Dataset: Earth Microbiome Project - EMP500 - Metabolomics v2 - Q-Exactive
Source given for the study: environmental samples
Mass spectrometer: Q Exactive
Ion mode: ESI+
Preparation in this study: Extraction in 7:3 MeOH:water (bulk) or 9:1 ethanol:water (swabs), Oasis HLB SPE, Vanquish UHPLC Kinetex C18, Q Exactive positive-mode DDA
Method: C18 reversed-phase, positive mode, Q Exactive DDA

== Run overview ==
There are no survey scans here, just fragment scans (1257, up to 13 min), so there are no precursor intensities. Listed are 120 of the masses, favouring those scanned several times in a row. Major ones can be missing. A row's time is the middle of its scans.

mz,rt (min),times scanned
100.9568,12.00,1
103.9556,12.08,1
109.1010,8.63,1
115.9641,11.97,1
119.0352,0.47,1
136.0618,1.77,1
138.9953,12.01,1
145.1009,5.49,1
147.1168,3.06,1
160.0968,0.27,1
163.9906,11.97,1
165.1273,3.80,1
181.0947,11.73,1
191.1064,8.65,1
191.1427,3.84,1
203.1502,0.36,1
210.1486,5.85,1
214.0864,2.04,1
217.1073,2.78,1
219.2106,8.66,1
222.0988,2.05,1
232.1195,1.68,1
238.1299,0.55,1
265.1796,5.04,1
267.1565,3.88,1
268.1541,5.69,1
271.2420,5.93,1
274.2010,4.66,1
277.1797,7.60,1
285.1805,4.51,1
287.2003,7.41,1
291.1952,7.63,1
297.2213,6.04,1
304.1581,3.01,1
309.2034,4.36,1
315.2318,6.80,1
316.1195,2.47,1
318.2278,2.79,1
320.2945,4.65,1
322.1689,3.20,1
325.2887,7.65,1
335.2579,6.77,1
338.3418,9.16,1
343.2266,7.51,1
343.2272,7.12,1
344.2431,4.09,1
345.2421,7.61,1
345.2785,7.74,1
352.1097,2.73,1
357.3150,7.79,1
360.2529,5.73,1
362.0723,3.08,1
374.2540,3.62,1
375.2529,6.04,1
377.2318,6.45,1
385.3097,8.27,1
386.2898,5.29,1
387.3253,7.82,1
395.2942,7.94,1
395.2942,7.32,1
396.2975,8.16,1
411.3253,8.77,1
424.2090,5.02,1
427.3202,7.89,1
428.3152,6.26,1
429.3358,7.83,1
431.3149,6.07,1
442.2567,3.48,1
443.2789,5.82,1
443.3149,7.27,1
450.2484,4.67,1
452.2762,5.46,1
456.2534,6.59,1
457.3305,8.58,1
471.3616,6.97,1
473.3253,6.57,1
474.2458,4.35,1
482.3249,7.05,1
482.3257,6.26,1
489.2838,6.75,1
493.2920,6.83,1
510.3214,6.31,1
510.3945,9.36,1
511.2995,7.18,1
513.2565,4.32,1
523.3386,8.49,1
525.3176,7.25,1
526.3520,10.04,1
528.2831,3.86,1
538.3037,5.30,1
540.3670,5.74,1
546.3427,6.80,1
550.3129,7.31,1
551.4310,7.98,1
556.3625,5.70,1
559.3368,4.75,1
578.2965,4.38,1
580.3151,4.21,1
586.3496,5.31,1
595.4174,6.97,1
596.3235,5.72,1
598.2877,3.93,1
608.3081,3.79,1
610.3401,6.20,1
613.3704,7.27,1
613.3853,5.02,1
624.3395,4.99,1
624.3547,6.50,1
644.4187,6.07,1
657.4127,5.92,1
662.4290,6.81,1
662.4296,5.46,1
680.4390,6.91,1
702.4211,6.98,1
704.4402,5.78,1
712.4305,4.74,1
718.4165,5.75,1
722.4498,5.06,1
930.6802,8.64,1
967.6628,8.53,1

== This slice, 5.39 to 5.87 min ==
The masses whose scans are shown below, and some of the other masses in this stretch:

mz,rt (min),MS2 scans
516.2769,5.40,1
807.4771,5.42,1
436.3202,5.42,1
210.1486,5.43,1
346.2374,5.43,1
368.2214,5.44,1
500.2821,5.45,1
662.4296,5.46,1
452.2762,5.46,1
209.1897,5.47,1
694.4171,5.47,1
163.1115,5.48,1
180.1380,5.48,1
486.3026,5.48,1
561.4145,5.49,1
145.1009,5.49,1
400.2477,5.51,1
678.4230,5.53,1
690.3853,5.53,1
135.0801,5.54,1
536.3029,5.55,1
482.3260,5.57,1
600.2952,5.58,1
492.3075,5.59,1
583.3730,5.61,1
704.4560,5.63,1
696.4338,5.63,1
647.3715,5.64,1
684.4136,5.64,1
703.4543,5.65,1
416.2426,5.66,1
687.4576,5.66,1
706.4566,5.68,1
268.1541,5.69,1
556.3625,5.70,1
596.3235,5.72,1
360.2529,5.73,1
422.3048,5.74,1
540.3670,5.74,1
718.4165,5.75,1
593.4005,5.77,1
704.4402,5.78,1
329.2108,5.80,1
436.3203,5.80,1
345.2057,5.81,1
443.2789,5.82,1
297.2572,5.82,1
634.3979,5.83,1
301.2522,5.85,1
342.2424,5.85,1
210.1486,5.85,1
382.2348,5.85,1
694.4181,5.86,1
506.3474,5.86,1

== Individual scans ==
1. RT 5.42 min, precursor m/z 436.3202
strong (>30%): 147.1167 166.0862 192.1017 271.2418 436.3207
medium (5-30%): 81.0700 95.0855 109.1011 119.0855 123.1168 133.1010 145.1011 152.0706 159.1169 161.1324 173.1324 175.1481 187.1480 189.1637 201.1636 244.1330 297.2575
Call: Tentative composition C29H42NO2+. May be an in-source fragment.
Assigned peaks:
436.3207 C29H42NO2+ (precursor)
297.2575 C22H33+
271.2418 C20H31+
244.1330 C15H18NO2+
201.1636 C15H21+
192.1017 C11H14NO2+
189.1637 C14H21+
187.1480 C14H19+
175.1481 C13H19+
173.1324 C13H17+
166.0862 C9H12NO2+
161.1324 C12H17+
159.1169 C12H15+
152.0706 C8H10NO2+
147.1167 C11H15+
145.1011 C11H13+
119.0855 C9H11+
109.1011 C8H13+
95.0855 C7H11+
81.0700 C6H9+

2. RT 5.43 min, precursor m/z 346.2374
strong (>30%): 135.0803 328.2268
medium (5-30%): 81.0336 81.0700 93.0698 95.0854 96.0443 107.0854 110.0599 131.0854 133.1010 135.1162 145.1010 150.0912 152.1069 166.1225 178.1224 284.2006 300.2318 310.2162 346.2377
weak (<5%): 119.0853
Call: Likely formula C21H31NO3 ([M+H]+, ion C21H32NO3+).
Assigned peaks:
346.2377 C21H32NO3+ (precursor)
328.2268 C21H30NO2+
310.2162 C21H28NO+
300.2318 C20H30NO+
284.2006 C19H26NO+
178.1224 C11H16NO+
166.1225 C10H16NO+
152.1069 C9H14NO+
150.0912 C9H12NO+
145.1010 C11H13+
135.0803 C9H11O+
131.0854 C10H11+
119.0853 C9H11+
110.0599 C6H8NO+
107.0854 C8H11+
96.0443 C5H6NO+
95.0854 C7H11+
93.0698 C7H9+
81.0700 C6H9+
81.0336 C5H5O+

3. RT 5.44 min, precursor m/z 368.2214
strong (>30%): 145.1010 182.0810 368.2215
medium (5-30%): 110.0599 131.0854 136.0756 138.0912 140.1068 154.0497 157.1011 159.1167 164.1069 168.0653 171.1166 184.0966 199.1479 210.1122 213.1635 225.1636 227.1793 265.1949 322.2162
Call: Composition C23H30NO3+; not identified further.
Assigned peaks:
368.2215 C23H30NO3+ (precursor)
322.2162 C22H28NO+
265.1949 C20H25+
227.1793 C17H23+
225.1636 C17H21+
213.1635 C16H21+
210.1122 C11H16NO3+
199.1479 C15H19+
184.0966 C9H14NO3+
182.0810 C9H12NO3+
171.1166 C13H15+
168.0653 C8H10NO3+
164.1069 C10H14NO+
159.1167 C12H15+
157.1011 C12H13+
154.0497 C7H8NO3+
145.1010 C11H13+
140.1068 C8H14NO+
138.0912 C8H12NO+
136.0756 C8H10NO+
131.0854 C10H11+
110.0599 C6H8NO+

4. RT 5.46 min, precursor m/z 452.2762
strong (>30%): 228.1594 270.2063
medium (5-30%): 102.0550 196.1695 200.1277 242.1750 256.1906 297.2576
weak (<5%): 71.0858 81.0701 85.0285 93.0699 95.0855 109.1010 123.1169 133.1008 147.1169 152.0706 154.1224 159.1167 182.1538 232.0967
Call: Small ions: 102.0550 C4H8NO2+. Tentative formulas, best first: C21H43NO7P+ 0.36; C23H38N3O6+ 0.14. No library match.

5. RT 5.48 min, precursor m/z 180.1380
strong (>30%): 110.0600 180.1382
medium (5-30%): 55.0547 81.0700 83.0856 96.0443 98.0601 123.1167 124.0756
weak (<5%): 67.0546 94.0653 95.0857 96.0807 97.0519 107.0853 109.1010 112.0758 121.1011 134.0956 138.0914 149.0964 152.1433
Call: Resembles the [M+H]+ spectrum of *NCCCCC with * = one 10:3 acyl chain (m/z 236.2009); the precursor differs by -C4H8. (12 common, 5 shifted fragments) So [M+H]+ of C11H17NO. Probably C4H8 fewer (shorter chain); the site is not known.
Assigned peaks:
180.1382 C11H18NO+ (precursor)
152.1433 C10H18N+
149.0964 C10H13O+
138.0914 C8H12NO+
124.0756 C7H10NO+
112.0758 C6H10NO+
110.0600 C6H8NO+
109.1010 C8H13+
98.0601 C5H8NO+
96.0807 C6H10N+
96.0443 C5H6NO+
95.0857 C7H11+
83.0856 C6H11+
81.0700 C6H9+
67.0546 C5H7+
55.0547 C4H7+

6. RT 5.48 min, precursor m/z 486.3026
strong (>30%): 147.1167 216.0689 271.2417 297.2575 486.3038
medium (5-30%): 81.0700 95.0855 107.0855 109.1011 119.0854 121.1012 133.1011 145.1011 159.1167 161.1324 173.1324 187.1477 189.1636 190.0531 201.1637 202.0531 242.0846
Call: Small ions: 173.1324 C13H17+, 161.1324 C12H17+, 159.1167 C12H15+, 147.1167 C11H15+, 145.1011 C11H13+, 119.0854 C9H11+, 109.1011 C8H13+, 107.0855 C8H11+, 95.0855 C7H11+, 81.0700 C6H9+. Tentative formulas, best first: C29H44NO3S+ 0.19. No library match.

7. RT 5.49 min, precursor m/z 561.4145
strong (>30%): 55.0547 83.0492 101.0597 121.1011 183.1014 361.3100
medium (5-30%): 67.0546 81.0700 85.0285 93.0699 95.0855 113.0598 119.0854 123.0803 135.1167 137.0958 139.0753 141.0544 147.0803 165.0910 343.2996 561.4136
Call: Composition C34H57O6+; not identified further.
Assigned peaks:
561.4136 C34H57O6+ (precursor)
361.3100 C24H41O2+
343.2996 C24H39O+
183.1014 C10H15O3+
165.0910 C10H13O2+
147.0803 C10H11O+
141.0544 C7H9O3+
139.0753 C8H11O2+
137.0958 C9H13O+
123.0803 C8H11O+
119.0854 C9H11+
113.0598 C6H9O2+
101.0597 C5H9O2+
95.0855 C7H11+
93.0699 C7H9+
85.0285 C4H5O2+
83.0492 C5H7O+
81.0700 C6H9+
67.0546 C5H7+
55.0547 C4H7+

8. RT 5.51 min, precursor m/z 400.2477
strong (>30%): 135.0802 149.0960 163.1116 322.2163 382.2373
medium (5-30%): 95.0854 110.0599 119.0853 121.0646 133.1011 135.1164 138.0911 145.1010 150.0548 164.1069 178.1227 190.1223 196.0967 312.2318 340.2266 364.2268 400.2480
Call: Composition C24H34NO4+; not identified further.
Assigned peaks:
400.2480 C24H34NO4+ (precursor)
382.2373 C24H32NO3+
364.2268 C24H30NO2+
340.2266 C22H30NO2+
322.2163 C22H28NO+
312.2318 C21H30NO+
196.0967 C10H14NO3+
190.1223 C12H16NO+
178.1227 C11H16NO+
164.1069 C10H14NO+
163.1116 C11H15O+
150.0548 C8H8NO2+
149.0960 C10H13O+
145.1010 C11H13+
138.0911 C8H12NO+
135.0802 C9H11O+
121.0646 C8H9O+
119.0853 C9H11+
110.0599 C6H8NO+
95.0854 C7H11+

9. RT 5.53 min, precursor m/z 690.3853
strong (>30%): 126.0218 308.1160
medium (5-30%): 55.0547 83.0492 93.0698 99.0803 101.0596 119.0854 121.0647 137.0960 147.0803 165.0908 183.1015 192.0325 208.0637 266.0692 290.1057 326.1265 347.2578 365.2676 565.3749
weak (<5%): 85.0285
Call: Small ions: 137.0960 C9H13O+, 121.0647 C8H9O+, 119.0854 C9H11+, 101.0596 C5H9O2+, 99.0803 C6H11O+, 93.0698 C7H9+, 83.0492 C5H7O+, 55.0547 C4H7+. No formula scored well. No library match.

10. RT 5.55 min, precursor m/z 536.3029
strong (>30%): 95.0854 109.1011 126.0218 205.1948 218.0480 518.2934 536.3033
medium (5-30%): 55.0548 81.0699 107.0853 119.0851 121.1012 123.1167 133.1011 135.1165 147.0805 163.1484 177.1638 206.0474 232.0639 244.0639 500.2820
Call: Precursor ion composition C29H46NO6S+; no structure assigned.
Assigned peaks:
536.3033 C29H46NO6S+ (precursor)
518.2934 C29H44NO5S+
500.2820 C29H42NO4S+
244.0639 C10H14NO4S+
232.0639 C9H14NO4S+
218.0480 C8H12NO4S+
206.0474 C7H12NO4S+
205.1948 C15H25+
177.1638 C13H21+
163.1484 C12H19+
147.0805 C10H11O+
126.0218 C2H8NO3S+
119.0851 C9H11+
109.1011 C8H13+
107.0853 C8H11+
95.0854 C7H11+
81.0699 C6H9+
55.0548 C4H7+

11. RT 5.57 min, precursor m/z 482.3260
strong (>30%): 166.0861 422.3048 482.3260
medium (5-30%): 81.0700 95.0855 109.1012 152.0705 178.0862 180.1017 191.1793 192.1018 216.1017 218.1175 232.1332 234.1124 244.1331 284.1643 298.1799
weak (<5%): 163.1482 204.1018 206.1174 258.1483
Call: Composition C30H44NO4+; not identified further.
Assigned peaks:
482.3260 C30H44NO4+ (precursor)
422.3048 C28H40NO2+
298.1799 C19H24NO2+
284.1643 C18H22NO2+
258.1483 C16H20NO2+
244.1331 C15H18NO2+
234.1124 C13H16NO3+
232.1332 C14H18NO2+
218.1175 C13H16NO2+
216.1017 C13H14NO2+
206.1174 C12H16NO2+
204.1018 C12H14NO2+
192.1018 C11H14NO2+
191.1793 C14H23+
180.1017 C10H14NO2+
178.0862 C10H12NO2+
166.0861 C9H12NO2+
163.1482 C12H19+
152.0705 C8H10NO2+
109.1012 C8H13+
95.0855 C7H11+
81.0700 C6H9+

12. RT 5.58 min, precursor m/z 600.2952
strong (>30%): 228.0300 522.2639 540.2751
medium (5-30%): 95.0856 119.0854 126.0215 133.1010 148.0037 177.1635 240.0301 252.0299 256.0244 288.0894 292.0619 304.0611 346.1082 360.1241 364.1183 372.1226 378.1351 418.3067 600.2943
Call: Likely formula C31H47NO7S ([M+Na]+, ion C31H47NNaO7S+).
Assigned peaks:
600.2943 C31H47NNaO7S+ (precursor)
540.2751 C29H43NNaO5S+
522.2639 C29H41NNaO4S+
418.3067 C27H41NNaO+
378.1351 C17H25NNaO5S+
372.1226 C18H23NNaO4S+
364.1183 C16H23NNaO5S+
360.1241 C17H23NNaO4S+
346.1082 C16H21NNaO4S+
292.0619 C12H15NNaO4S+
288.0894 C12H18NO5S+
240.0301 C8H11NNaO4S+
177.1635 C13H21+
126.0215 C2H8NO3S+
119.0854 C9H11+
95.0856 C7H11+

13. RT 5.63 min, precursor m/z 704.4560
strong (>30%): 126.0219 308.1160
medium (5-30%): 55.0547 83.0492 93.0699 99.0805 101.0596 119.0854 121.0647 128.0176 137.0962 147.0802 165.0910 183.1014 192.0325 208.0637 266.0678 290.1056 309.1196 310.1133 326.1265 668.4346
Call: Mass differences fit 2 H2O to 668.4346. Small ions: 137.0962 C9H13O+, 121.0647 C8H9O+, 119.0854 C9H11+, 101.0596 C5H9O2+, 99.0805 C6H11O+, 93.0699 C7H9+, 83.0492 C5H7O+, 55.0547 C4H7+. No formula scored well. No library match.

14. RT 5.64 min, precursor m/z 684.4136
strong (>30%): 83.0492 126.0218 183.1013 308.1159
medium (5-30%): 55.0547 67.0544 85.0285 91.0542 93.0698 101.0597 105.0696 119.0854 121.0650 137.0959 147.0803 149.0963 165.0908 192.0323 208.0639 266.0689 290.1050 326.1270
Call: Small ions: 149.0963 C10H13O+, 137.0959 C9H13O+, 121.0650 C8H9O+, 119.0854 C9H11+, 105.0696 C8H9+, 101.0597 C5H9O2+, 93.0698 C7H9+, 91.0542 C7H7+, 85.0285 C4H5O2+, 83.0492 C5H7O+, 67.0544 C5H7+, 55.0547 C4H7+. No formula scored well. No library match.

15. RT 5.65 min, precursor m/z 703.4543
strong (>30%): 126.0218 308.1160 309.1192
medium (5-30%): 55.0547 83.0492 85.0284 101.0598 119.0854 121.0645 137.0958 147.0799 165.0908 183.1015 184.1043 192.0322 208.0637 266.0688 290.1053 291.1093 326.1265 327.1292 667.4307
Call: Small ions: 137.0958 C9H13O+, 121.0645 C8H9O+, 119.0854 C9H11+, 101.0598 C5H9O2+, 85.0284 C4H5O2+, 83.0492 C5H7O+, 55.0547 C4H7+. No formula scored well. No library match.

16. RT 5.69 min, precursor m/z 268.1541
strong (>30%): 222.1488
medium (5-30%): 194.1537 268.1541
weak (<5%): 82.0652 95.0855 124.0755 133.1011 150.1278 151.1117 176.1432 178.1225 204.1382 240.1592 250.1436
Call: Likely formula C14H21NO4 ([M+H]+, ion C14H22NO4+).
Assigned peaks:
268.1541 C14H22NO4+ (precursor)
222.1488 C13H20NO2+
194.1537 C12H20NO+

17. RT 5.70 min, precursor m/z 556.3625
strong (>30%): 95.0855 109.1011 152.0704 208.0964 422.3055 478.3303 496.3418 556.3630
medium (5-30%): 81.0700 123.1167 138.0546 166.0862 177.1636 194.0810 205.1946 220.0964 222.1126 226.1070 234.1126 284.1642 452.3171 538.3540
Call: Composition C33H50NO6+; not identified further.
Assigned peaks:
556.3630 C33H50NO6+ (precursor)
538.3540 C33H48NO5+
496.3418 C31H46NO4+
478.3303 C31H44NO3+
452.3171 C29H42NO3+
422.3055 C28H40NO2+
284.1642 C18H22NO2+
234.1126 C13H16NO3+
226.1070 C11H16NO4+
222.1126 C12H16NO3+
220.0964 C12H14NO3+
208.0964 C11H14NO3+
205.1946 C15H25+
194.0810 C10H12NO3+
177.1636 C13H21+
166.0862 C9H12NO2+
152.0704 C8H10NO2+
138.0546 C7H8NO2+
109.1011 C8H13+
95.0855 C7H11+
81.0700 C6H9+

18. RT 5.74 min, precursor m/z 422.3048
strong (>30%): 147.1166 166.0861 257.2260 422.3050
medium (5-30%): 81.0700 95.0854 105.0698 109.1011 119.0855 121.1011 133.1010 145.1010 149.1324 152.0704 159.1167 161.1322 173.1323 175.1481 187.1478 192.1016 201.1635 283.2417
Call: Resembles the [M+H]+ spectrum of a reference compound (CC(C=CC1=C(C)CCCC1(C)C)=CC=CC(C)=CCNC(Cc1ccccc1)C(=O)O, m/z 434.3054); the precursor differs by -C. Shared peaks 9, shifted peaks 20. So [M+H]+ of C28H39NO2. Treat the relationship as a lead only.
Assigned peaks:
422.3050 C28H40NO2+ (precursor)
257.2260 C19H29+
201.1635 C15H21+
187.1478 C14H19+
175.1481 C13H19+
173.1323 C13H17+
166.0861 C9H12NO2+
161.1322 C12H17+
159.1167 C12H15+
149.1324 C11H17+
147.1166 C11H15+
145.1010 C11H13+
119.0855 C9H11+
109.1011 C8H13+
105.0698 C8H9+
95.0854 C7H11+
81.0700 C6H9+

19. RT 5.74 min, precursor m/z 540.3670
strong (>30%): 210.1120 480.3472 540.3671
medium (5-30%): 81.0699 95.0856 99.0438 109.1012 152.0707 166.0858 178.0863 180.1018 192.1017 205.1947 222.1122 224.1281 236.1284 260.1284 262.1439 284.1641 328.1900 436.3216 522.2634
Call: Composition C33H50NO5+; not identified further.
Assigned peaks:
540.3671 C33H50NO5+ (precursor)
480.3472 C31H46NO3+
436.3216 C29H42NO2+
328.1900 C20H26NO3+
284.1641 C18H22NO2+
262.1439 C15H20NO3+
260.1284 C15H18NO3+
236.1284 C13H18NO3+
224.1281 C12H18NO3+
222.1122 C12H16NO3+
210.1120 C11H16NO3+
205.1947 C15H25+
192.1017 C11H14NO2+
180.1018 C10H14NO2+
178.0863 C10H12NO2+
166.0858 C9H12NO2+
152.0707 C8H10NO2+
109.1012 C8H13+
99.0438 C5H7O2+
95.0856 C7H11+
81.0699 C6H9+

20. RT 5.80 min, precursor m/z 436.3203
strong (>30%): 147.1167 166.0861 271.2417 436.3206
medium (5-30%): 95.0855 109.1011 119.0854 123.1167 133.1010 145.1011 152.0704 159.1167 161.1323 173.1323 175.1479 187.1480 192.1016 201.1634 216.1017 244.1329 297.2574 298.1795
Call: Tentative composition C29H42NO2+. May be an in-source fragment.
Assigned peaks:
436.3206 C29H42NO2+ (precursor)
298.1795 C19H24NO2+
297.2574 C22H33+
271.2417 C20H31+
244.1329 C15H18NO2+
216.1017 C13H14NO2+
201.1634 C15H21+
192.1016 C11H14NO2+
187.1480 C14H19+
175.1479 C13H19+
173.1323 C13H17+
166.0861 C9H12NO2+
161.1323 C12H17+
159.1167 C12H15+
152.0704 C8H10NO2+
147.1167 C11H15+
145.1011 C11H13+
119.0854 C9H11+
109.1011 C8H13+
95.0855 C7H11+

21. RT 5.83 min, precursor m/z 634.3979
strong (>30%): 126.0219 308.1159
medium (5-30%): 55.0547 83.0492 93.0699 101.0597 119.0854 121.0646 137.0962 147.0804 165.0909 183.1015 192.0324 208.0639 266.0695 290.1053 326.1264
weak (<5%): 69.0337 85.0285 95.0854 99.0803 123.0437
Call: Small ions: 137.0962 C9H13O+, 121.0646 C8H9O+, 119.0854 C9H11+, 101.0597 C5H9O2+, 93.0699 C7H9+, 83.0492 C5H7O+, 55.0547 C4H7+. No formula scored well. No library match.

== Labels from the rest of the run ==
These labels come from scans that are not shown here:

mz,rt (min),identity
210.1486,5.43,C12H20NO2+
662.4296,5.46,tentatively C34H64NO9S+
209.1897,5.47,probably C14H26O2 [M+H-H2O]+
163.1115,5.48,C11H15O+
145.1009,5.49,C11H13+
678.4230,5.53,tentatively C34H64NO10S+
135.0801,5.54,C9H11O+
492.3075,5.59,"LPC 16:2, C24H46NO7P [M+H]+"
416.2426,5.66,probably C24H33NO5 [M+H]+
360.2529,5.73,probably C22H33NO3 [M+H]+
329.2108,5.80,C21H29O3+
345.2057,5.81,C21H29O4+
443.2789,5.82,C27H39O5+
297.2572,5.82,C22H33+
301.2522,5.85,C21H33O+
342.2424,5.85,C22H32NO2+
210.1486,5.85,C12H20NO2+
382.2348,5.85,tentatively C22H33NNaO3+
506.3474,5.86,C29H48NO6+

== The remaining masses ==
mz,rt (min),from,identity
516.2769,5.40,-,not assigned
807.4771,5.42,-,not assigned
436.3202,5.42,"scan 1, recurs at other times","tentatively C29H42NO2+ (perhaps background, or a peak's tail)"
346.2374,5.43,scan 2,probably C21H31NO3 [M+H]+
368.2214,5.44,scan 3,C23H30NO3+
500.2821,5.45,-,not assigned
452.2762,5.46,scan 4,not assigned
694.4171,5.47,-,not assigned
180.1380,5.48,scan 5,probably C11H17NO [M+H]+
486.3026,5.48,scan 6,not assigned
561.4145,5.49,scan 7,C34H57O6+
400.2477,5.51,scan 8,C24H34NO4+
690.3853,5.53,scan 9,not assigned
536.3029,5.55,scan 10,C29H46NO6S+
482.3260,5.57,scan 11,C30H44NO4+
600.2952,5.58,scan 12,probably C31H47NO7S [M+Na]+
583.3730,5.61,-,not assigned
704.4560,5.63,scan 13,not assigned
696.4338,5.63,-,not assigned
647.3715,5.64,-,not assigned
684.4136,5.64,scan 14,not assigned
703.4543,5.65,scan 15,not assigned
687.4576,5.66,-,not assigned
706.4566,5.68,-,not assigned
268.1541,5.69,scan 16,probably C14H21NO4 [M+H]+
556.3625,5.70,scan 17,C33H50NO6+
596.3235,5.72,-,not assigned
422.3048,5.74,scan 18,probably C28H39NO2 [M+H]+
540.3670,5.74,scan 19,C33H50NO5+
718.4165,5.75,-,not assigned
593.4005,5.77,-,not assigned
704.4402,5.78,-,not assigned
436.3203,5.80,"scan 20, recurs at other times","tentatively C29H42NO2+ (perhaps background, or a peak's tail)"
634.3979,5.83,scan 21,not assigned
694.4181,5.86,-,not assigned